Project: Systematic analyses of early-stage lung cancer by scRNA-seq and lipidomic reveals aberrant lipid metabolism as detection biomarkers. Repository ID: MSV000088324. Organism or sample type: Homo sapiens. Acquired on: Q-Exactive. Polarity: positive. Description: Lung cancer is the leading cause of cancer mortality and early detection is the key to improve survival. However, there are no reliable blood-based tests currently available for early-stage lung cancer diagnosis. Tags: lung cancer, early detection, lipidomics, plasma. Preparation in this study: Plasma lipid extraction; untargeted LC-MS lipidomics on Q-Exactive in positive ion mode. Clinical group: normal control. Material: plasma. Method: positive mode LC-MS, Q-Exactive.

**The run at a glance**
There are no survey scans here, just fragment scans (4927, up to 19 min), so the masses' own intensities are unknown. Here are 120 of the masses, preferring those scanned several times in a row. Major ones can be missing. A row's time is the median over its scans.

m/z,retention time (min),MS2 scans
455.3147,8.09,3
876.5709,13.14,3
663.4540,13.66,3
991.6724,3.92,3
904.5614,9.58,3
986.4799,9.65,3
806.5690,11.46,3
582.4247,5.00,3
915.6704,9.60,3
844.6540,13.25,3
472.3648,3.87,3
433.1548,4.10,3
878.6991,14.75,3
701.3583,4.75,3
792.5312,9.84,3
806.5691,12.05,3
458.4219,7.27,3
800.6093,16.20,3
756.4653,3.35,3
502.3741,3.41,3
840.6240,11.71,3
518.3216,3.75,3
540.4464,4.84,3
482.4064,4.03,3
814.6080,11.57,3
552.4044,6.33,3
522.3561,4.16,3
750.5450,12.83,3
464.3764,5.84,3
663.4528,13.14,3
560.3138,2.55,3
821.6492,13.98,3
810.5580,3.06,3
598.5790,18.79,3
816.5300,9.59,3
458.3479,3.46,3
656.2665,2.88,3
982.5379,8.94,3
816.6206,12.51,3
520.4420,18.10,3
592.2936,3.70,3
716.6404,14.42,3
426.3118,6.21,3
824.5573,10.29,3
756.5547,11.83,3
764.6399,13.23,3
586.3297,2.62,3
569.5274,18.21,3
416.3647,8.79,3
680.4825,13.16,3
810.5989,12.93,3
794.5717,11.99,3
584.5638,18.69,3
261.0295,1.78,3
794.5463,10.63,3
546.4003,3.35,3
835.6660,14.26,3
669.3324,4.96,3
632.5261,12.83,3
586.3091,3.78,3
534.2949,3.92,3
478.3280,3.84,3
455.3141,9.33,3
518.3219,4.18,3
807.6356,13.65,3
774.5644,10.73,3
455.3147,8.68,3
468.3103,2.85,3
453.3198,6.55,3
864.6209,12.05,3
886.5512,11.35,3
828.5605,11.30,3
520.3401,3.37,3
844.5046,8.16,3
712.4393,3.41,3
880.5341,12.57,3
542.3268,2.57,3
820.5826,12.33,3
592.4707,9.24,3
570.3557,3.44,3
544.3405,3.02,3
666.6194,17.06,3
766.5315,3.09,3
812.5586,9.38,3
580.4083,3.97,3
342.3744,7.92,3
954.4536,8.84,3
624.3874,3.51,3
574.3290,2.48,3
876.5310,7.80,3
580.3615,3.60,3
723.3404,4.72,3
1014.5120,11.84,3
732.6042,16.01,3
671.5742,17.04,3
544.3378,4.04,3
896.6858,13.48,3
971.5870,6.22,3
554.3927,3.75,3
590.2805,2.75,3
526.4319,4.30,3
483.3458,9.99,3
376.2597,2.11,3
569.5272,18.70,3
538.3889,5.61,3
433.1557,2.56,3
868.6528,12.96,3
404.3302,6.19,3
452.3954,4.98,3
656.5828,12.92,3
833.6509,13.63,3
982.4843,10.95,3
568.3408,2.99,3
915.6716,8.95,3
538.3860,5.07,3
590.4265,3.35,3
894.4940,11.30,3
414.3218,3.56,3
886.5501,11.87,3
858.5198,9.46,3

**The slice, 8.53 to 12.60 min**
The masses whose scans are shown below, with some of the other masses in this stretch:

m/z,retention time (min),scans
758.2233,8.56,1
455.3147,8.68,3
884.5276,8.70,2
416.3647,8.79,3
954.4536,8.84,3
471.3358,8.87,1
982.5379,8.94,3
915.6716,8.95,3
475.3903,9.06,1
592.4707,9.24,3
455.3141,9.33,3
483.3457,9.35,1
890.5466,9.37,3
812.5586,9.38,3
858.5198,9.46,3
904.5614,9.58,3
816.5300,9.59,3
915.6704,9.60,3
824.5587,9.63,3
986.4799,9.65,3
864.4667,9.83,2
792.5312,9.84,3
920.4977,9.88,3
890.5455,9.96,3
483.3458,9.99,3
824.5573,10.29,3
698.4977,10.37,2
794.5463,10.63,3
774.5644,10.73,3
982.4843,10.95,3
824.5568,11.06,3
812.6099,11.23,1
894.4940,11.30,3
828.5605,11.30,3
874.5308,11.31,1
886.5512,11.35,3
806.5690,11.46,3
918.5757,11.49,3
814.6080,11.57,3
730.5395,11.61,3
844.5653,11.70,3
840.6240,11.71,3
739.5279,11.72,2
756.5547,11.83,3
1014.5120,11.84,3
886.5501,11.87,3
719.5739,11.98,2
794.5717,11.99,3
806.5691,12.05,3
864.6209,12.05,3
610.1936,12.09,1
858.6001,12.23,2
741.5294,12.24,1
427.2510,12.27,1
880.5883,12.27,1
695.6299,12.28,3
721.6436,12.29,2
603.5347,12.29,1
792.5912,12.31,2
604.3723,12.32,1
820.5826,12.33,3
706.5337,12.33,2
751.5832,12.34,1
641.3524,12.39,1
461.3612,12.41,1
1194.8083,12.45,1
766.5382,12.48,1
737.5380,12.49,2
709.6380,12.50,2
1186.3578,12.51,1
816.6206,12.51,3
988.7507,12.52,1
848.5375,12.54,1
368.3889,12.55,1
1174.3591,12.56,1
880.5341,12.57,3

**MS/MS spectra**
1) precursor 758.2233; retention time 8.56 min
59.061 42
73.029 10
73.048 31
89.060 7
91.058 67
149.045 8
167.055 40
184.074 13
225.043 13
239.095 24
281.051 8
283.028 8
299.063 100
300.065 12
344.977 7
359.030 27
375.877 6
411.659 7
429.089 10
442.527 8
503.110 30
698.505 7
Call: Reads as siloxane background ion. (p = 0.95)

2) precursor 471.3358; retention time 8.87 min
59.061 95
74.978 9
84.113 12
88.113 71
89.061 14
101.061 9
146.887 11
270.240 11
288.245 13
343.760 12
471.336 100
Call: By mass alone: 89.061 C4H9O2+, 88.113 C5H14N+, 59.061 C2H7N2+. Formula: undetermined. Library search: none.

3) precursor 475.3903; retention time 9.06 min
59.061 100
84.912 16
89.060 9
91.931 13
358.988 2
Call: By mass alone: 89.060 C4H9O2+, 59.061 C2H7N2+. Ranked ion formulas (unconfirmed): C29H51N2O3+ 0.31. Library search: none.

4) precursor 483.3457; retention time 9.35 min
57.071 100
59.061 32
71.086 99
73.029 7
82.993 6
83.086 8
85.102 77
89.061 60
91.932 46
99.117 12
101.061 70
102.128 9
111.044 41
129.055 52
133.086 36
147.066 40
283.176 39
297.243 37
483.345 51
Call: Ion formula probably C24H52O7P+. May be an in-source fragment. (p = 0.68).
Peak assignments:
57.071: C4H9+
71.086: C5H11+
73.029: C3H5O2+
83.086: C6H11+
85.102: C6H13+
99.117: C7H15+
101.061: C5H9O2+
111.044: C6H7O2+
129.055: C6H9O3+
147.066: C6H11O4+
483.345: C24H52O7P+ precursor

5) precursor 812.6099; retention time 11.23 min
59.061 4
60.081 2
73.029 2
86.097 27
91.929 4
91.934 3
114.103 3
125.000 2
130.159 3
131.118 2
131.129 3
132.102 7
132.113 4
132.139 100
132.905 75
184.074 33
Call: Ion formula probably C46H85NO8P+. The selected precursor is its M+2 isotope peak. (p = 0.64)

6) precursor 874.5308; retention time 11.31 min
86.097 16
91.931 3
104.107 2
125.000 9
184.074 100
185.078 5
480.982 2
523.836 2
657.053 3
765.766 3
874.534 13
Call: Ion formula probably C48H77NO11P+. (p = 0.68). Likely class: Glycerophospholipids.
Peak assignments:
86.097: C5H12N+
125.000: C2H6O4P+
184.074: C5H15NO4P+
874.534: C48H77NO11P+ precursor

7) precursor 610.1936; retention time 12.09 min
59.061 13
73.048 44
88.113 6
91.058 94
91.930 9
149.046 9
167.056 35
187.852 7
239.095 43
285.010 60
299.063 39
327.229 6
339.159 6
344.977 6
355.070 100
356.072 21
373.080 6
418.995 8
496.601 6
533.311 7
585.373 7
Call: Reads as siloxane background ion. (p = 0.95)

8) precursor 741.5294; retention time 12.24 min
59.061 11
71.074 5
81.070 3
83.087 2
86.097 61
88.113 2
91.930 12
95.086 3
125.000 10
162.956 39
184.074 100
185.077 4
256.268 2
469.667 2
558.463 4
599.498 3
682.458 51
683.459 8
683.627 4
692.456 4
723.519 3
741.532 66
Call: Neutral losses: C3H9N to 682.458. By mass alone: 86.097 C5H12N+, 59.061 C2H7N2+. Formula: undetermined. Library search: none.

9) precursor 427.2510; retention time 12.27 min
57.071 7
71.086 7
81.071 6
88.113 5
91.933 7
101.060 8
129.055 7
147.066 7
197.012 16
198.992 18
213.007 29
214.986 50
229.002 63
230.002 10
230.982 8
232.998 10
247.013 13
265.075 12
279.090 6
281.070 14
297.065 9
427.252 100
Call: By mass alone: 88.113 C5H14N+, 81.071 C6H9+, 71.086 C5H11+, 57.071 C4H9+. Formula: undetermined. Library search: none.

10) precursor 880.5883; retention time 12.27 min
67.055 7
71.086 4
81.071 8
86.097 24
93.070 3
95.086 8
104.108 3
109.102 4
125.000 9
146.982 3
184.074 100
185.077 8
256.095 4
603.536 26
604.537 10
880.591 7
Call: Ion formula C45H87NO13P+; adduct and structure open. (p = 0.92). Likely class: Glycerophospholipids. This scan alone may not settle the call.
Peak assignments:
67.055: C5H7+
81.071: C6H9+
95.086: C7H11+
109.102: C8H13+
125.000: C2H6O4P+
184.074: C5H15NO4P+
256.095: C8H19NO6P+
603.536: C39H71O4+
880.591: C45H87NO13P+ precursor

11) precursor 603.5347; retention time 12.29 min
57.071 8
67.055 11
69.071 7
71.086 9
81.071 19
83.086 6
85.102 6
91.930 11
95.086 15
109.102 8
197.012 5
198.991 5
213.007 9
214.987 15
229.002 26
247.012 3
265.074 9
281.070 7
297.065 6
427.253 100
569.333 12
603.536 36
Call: Ion formula probably C39H71O4+. This scan alone may not settle the call. Much of the strong signal is not assigned to this ion.

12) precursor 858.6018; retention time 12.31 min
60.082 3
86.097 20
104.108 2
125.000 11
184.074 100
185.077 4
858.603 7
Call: Lipid: PC 42:8 (C50H84NO8P, [M+H]+).
Peak assignments:
86.097: C5H12N+
125.000: C2H6O4P+
184.074: C5H15NO4P+
858.603: C50H85NO8P+ precursor

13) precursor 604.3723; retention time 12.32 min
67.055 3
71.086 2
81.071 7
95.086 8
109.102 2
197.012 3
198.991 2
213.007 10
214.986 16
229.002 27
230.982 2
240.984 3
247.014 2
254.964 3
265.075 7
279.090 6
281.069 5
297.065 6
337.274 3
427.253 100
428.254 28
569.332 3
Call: By mass alone: 95.086 C7H11+, 81.071 C6H9+. Formula: undetermined. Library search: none.

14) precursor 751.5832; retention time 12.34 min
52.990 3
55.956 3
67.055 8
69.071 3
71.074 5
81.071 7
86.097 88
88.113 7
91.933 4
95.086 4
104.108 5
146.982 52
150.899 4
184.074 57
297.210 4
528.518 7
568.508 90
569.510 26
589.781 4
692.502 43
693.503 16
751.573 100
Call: By mass alone: 104.108 C5H14NO+, 88.113 C5H14N+, 86.097 C5H12N+, 81.071 C6H9+, 67.055 C5H7+. Formula: undetermined. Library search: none.

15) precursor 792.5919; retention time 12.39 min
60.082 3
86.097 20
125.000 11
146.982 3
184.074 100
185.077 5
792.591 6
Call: Likely the lipid PC O-38:6 (C46H82NO7P, [M+H]+). (p = 0.89).
Peak assignments:
86.097: C5H12N+
125.000: C2H6O4P+
184.074: C5H15NO4P+
792.591: C46H83NO7P+ precursor

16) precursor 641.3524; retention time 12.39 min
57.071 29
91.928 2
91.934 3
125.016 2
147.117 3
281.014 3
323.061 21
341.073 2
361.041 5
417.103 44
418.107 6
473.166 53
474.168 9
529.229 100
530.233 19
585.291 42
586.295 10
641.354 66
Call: Neutral losses: C4H8 to 585.291. By mass alone: 57.071 C4H9+. Formula: undetermined. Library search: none.

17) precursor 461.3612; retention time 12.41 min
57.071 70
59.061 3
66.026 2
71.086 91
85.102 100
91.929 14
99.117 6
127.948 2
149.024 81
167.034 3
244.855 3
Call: Tentatively CC(C)CCCCCCCCOC(=O)c1ccccc1C(=O)OCCCCCCCC(C)C or a related isomer (C29H48O4, [M+H]+). (p = 0.51). Likely class: Benzene and substituted derivatives.
Possible structures for C29H48O4 [M+H]+ (probability):
CC(C)CCCCCCCCOC(=O)c1ccccc1C(=O)OCCCCCCCC(C)C, p=11%
1-O-decyl 2-O-undecyl benzene-1,2-dicarboxylate, CCCCCCCCCCCOC(=O)c1ccccc1C(=O)OCCCCCCCCCC, p=8%
CC(C)CCCCCCCCCCOC(=O)c1ccccc1C(=O)OCCCCCC(C)C, p=5%
1-O-decyl 2-O-(9-methyldecyl) benzene-1,2-dicarboxylate, CCCCCCCCCCOC(=O)c1ccccc1C(=O)OCCCCCCCCC(C)C, p=4%
2-O-(8-methylnonyl) 1-O-undecyl benzene-1,2-dicarboxylate, CCCCCCCCCCCOC(=O)c1ccccc1C(=O)OCCCCCCCC(C)C, p=3%
not listed, p=69%
Peak assignments:
57.071: C4H9+
71.086: C5H11+
85.102: C6H13+
99.117: C7H15+
149.024: C8H5O3+

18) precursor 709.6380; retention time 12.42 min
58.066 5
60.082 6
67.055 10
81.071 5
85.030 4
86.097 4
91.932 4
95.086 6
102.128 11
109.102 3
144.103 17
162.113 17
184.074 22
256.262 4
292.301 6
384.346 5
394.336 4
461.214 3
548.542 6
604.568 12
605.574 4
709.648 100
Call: By mass alone: 109.102 C8H13+, 102.128 C6H16N+, 95.086 C7H11+, 86.097 C5H12N+, 85.030 C4H5O2+, 81.071 C6H9+, 67.055 C5H7+, 60.082 C3H10N+, 58.066 C3H8N+. Possible markers: 85.030 (the acylcarnitine marker). Formula: undetermined. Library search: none.

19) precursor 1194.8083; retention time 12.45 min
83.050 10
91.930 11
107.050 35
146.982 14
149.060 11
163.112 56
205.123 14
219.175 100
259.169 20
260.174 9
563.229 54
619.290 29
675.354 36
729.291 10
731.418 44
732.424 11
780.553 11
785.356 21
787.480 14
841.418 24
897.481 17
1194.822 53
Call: Tentatively Antioxidant 1010, CC(C)(C)c1cc(CCC(=O)OCC(COC(=O)CCc2cc(C(C)(C)C)c(O)c(C(C)(C)C)c2)(COC(=O)CCc2cc(C(C)(C)C)c(O)c(C(C)(C)C)c2)COC(=O)CCc2cc(C(C)(C)C)c(O)c(C(C)(C)C)c2)cc(C(C)(C)C)c1O (C73H108O12, [M+NH4]+). This ion alone may not settle the call. (p = 0.66).
Peak assignments:
83.050: C5H7O+
107.050: C7H7O+
149.060: C9H9O2+
163.112: C11H15O+
205.123: C13H17O2+
219.175: C15H23O+
259.169: C17H23O2+
675.354: C40H51O9+
729.291: C41H45O12+
731.418: C44H59O9+
785.356: C45H53O12+
787.480: C48H67O9+
841.418: C49H61O12+
897.481: C53H69O12+
1194.822: C73H112NO12+ precursor

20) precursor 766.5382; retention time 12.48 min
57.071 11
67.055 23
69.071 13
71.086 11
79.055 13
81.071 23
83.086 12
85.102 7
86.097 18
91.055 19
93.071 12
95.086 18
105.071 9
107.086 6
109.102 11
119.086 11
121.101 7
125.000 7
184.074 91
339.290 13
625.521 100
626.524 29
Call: Ion formula C43H77NO8P+; adduct and structure open. (p = 0.99). Likely class: Glycerophospholipids.
Peak assignments:
57.071: C4H9+
67.055: C5H7+
69.071: C5H9+
71.086: C5H11+
79.055: C6H7+
81.071: C6H9+
83.086: C6H11+
85.102: C6H13+
86.097: C5H12N+
91.055: C7H7+
93.071: C7H9+
95.086: C7H11+
105.071: C8H9+
107.086: C8H11+
109.102: C8H13+
119.086: C9H11+
121.101: C9H13+
125.000: C2H6O4P+
184.074: C5H15NO4P+
339.290: C21H39O3+

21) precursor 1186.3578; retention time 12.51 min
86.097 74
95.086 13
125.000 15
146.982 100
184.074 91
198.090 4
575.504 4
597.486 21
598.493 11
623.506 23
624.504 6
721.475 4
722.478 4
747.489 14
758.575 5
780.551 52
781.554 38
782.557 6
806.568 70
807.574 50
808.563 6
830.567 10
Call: By mass alone: 95.086 C7H11+, 86.097 C5H12N+. Formula: undetermined. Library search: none.

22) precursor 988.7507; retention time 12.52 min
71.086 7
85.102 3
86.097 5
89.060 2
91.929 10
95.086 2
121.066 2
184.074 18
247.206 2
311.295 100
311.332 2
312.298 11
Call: By mass alone: 86.097 C5H12N+, 71.086 C5H11+. Formula: undetermined. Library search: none.

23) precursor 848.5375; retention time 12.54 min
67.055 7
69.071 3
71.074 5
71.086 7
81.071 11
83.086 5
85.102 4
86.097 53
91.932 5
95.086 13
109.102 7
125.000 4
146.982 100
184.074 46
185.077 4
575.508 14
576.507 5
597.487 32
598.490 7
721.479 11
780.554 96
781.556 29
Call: Ion formula probably C45H80NNaO10P+. This ion alone may not settle the call. (p = 0.69).
Peak assignments:
67.055: C5H7+
71.086: C5H11+
81.071: C6H9+
83.086: C6H11+
86.097: C5H12N+
95.086: C7H11+
109.102: C8H13+
146.982: C2H5NaO4P+

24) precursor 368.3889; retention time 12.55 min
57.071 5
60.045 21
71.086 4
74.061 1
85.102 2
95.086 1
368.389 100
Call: Tentatively N-docosylacetamide, CCCCCCCCCCCCCCCCCCCCCCNC(C)=O or a related isomer (C24H49NO, [M+H]+). (p = 0.55). Likely class: Carboxylic acids and derivatives.
Peak assignments:
57.071: C4H9+
60.045: C2H6NO+
71.086: C5H11+
85.102: C6H13+
368.389: C24H50NO+ precursor

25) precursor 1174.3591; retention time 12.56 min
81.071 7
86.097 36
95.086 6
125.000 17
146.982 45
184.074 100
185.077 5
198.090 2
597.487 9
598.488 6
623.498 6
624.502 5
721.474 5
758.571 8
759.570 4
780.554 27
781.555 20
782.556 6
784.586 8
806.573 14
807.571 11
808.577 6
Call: By mass alone: 95.086 C7H11+, 86.097 C5H12N+, 81.071 C6H9+. Formula: undetermined. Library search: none.

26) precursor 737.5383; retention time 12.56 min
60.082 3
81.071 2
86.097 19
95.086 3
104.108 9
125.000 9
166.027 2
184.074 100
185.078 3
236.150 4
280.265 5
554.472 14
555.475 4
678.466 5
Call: By mass alone: 104.108 C5H14NO+, 86.097 C5H12N+. Formula: undetermined. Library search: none.

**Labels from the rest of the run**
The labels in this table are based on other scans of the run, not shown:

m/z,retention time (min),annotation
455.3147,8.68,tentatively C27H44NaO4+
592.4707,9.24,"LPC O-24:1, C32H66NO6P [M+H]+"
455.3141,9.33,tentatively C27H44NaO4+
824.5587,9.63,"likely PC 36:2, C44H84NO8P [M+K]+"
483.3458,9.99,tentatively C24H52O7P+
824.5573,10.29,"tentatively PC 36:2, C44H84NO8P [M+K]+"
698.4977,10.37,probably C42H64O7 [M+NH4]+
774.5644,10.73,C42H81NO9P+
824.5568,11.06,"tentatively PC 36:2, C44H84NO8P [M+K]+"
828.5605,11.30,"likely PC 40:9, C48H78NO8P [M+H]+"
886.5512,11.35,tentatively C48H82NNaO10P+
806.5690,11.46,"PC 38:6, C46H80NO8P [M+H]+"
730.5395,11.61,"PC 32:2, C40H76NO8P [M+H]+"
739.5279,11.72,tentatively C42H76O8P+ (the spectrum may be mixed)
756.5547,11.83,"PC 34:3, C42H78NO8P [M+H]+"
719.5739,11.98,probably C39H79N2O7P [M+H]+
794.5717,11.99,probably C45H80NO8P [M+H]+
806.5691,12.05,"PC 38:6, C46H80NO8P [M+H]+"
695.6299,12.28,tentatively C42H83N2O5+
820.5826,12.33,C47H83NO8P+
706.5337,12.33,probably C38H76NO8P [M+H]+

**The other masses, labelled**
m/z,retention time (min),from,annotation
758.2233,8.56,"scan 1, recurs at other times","probably a siloxane background ion (perhaps background, or a peak's tail)"
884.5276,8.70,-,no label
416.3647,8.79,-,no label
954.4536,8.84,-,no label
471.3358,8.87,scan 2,no label
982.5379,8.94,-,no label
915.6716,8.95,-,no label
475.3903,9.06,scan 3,no label
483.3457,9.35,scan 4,tentatively C24H52O7P+
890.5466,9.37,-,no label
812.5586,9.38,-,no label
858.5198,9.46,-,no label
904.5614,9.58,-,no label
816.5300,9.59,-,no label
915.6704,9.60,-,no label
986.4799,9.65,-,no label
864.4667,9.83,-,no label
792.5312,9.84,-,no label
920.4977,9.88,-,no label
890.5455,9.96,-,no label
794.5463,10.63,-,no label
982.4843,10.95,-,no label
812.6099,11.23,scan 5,perhaps an isotope peak of C46H85NO8P+
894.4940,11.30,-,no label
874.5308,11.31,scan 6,tentatively C48H77NO11P+
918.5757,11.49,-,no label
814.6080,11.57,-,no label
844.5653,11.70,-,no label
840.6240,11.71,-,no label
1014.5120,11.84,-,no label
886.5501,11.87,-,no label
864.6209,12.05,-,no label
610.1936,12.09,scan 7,probably a siloxane background ion
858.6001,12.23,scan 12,"PC 42:8, C50H84NO8P [M+H]+"
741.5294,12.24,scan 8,no label
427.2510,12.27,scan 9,no label
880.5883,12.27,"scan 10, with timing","probably C45H87NO13P+, though it may just be [M+Na]+ of the molecule that gives 858.6001 (PC 42:8)"
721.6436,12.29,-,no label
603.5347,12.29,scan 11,tentatively C39H71O4+ (the spectrum may be mixed)
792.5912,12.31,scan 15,"likely PC O-38:6, C46H82NO7P [M+H]+"
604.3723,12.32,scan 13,no label
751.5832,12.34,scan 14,no label
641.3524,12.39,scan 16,no label
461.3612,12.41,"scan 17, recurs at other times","tentatively CC(C)CCCCCCCCOC(=O)c1ccccc1C(=O)OCCCCCCCC(C)C or an isomer, C29H48O4 [M+H]+, usually a lab contaminant (perhaps background, or a peak's tail)"
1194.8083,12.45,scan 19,"tentatively Antioxidant 1010, C73H108O12 [M+NH4]+, usually a lab contaminant"
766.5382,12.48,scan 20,C43H77NO8P+
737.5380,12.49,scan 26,no label
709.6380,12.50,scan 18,no label
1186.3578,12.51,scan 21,no label
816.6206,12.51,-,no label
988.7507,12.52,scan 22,no label
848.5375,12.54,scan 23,tentatively C45H80NNaO10P+
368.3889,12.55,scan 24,"tentatively N-docosylacetamide or an isomer, C24H49NO [M+H]+"
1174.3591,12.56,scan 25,no label
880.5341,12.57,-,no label